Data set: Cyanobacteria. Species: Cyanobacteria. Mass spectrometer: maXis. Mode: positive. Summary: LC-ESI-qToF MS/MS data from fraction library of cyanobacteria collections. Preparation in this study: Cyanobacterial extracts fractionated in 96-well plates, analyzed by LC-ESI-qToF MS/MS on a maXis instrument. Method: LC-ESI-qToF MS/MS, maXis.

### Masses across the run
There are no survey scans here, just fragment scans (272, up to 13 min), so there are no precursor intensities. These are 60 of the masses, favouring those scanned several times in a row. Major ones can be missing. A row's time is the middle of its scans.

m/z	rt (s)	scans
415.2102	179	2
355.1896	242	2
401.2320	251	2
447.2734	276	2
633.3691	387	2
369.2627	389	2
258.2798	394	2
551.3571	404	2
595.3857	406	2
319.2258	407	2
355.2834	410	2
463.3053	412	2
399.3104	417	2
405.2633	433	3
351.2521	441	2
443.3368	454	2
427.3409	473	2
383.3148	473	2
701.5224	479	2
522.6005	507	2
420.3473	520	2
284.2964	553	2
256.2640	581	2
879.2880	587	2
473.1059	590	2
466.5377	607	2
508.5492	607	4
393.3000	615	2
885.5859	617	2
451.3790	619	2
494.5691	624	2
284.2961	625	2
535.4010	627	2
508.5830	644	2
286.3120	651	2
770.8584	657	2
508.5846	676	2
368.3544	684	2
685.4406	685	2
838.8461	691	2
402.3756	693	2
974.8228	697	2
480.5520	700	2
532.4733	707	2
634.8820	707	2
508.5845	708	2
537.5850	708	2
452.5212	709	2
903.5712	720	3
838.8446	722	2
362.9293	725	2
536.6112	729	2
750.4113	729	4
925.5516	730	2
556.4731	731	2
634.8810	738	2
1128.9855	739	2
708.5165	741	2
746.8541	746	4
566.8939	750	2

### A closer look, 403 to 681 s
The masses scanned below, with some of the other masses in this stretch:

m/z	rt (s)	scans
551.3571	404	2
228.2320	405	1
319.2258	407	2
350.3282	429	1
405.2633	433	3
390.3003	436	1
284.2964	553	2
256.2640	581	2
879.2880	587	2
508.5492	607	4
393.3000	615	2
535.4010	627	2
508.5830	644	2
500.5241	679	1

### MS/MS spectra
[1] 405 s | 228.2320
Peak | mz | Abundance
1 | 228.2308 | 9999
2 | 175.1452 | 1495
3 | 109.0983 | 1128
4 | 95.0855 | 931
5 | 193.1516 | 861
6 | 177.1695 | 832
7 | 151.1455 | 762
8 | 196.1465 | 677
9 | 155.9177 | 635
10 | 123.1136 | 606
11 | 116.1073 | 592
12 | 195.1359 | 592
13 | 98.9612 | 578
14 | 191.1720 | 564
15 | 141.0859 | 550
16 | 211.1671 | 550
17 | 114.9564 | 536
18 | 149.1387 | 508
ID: Ion formula probably C14H30NO+. This scan alone may not settle the call.

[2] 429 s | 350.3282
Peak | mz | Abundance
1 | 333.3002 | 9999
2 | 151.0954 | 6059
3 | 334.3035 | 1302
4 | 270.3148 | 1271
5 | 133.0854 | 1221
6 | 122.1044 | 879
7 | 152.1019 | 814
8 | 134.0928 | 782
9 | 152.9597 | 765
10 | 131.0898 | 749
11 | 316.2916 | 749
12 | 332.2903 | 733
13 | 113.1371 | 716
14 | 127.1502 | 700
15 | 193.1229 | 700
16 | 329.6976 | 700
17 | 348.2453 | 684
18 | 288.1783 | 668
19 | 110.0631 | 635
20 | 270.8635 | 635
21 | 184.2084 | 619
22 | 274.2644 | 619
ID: Likely formula C19H40O4 ([M+NH4]+, ion C19H44NO4+). This scan alone may not settle the call.
Assigned peaks:
m/z 151.0954 C6H15O4+
m/z 270.3148 C18H40N+ (loss of CH4O4)
m/z 333.3002 C19H41O4+ (loss of NH3)
Candidates for C19H40O4 [M+NH4]+, with the chance of each:
2-[2-(2-tridecoxyethoxy)ethoxy]ethanol, CCCCCCCCCCCCCOCCOCCOCCO 0.18
not listed 0.82

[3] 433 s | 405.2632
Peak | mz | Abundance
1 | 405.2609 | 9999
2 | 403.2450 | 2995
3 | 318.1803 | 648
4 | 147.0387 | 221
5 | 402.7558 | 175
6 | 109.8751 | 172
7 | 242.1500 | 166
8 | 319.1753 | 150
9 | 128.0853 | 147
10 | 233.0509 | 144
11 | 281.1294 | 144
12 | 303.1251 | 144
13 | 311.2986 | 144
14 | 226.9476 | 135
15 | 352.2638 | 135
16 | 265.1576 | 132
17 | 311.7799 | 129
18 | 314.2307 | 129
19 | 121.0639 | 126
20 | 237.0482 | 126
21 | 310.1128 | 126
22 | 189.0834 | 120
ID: Ion formula probably C24H37O5+. Another ion of the same compound would help confirm this.

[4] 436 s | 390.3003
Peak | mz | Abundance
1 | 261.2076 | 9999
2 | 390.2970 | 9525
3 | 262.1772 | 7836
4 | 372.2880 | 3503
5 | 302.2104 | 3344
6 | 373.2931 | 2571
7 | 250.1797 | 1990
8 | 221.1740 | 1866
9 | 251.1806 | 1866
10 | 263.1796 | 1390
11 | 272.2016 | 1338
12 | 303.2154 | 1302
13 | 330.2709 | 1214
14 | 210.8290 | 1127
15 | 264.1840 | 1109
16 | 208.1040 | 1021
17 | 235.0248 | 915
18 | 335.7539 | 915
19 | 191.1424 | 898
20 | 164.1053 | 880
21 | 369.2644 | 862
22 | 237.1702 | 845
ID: Ion formula probably C24H40NO3+.
Assigned peaks:
m/z 164.1053 C10H14NO+
m/z 191.1424 C13H19O+
m/z 250.1797 C15H24NO2+
m/z 262.1772 C16H24NO2+
m/z 272.2016 C18H26NO+
m/z 302.2104 C19H28NO2+ (loss of C5H12O)
m/z 372.2880 C24H38NO2+ (loss of H2O)
m/z 390.2970 C24H40NO3+ (precursor)

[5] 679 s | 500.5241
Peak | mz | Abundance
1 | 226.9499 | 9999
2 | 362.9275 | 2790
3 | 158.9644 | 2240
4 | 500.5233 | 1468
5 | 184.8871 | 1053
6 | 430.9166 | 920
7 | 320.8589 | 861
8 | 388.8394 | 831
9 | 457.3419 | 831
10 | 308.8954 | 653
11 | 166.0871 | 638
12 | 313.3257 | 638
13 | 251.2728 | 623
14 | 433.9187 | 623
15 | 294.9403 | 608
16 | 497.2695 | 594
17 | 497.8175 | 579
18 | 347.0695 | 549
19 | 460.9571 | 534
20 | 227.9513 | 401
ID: Reads as inorganic or metal-containing ion.

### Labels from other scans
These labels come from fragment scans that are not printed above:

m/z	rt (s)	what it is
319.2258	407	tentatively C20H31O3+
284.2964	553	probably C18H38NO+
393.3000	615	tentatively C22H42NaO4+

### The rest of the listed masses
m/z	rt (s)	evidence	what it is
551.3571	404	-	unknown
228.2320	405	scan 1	tentatively C14H30NO+
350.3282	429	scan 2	probably C19H40O4 [M+NH4]+
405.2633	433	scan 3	tentatively C24H37O5+
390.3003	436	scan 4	tentatively C24H40NO3+
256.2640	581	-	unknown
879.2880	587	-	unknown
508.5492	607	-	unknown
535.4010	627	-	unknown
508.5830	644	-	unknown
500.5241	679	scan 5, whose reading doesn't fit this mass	unknown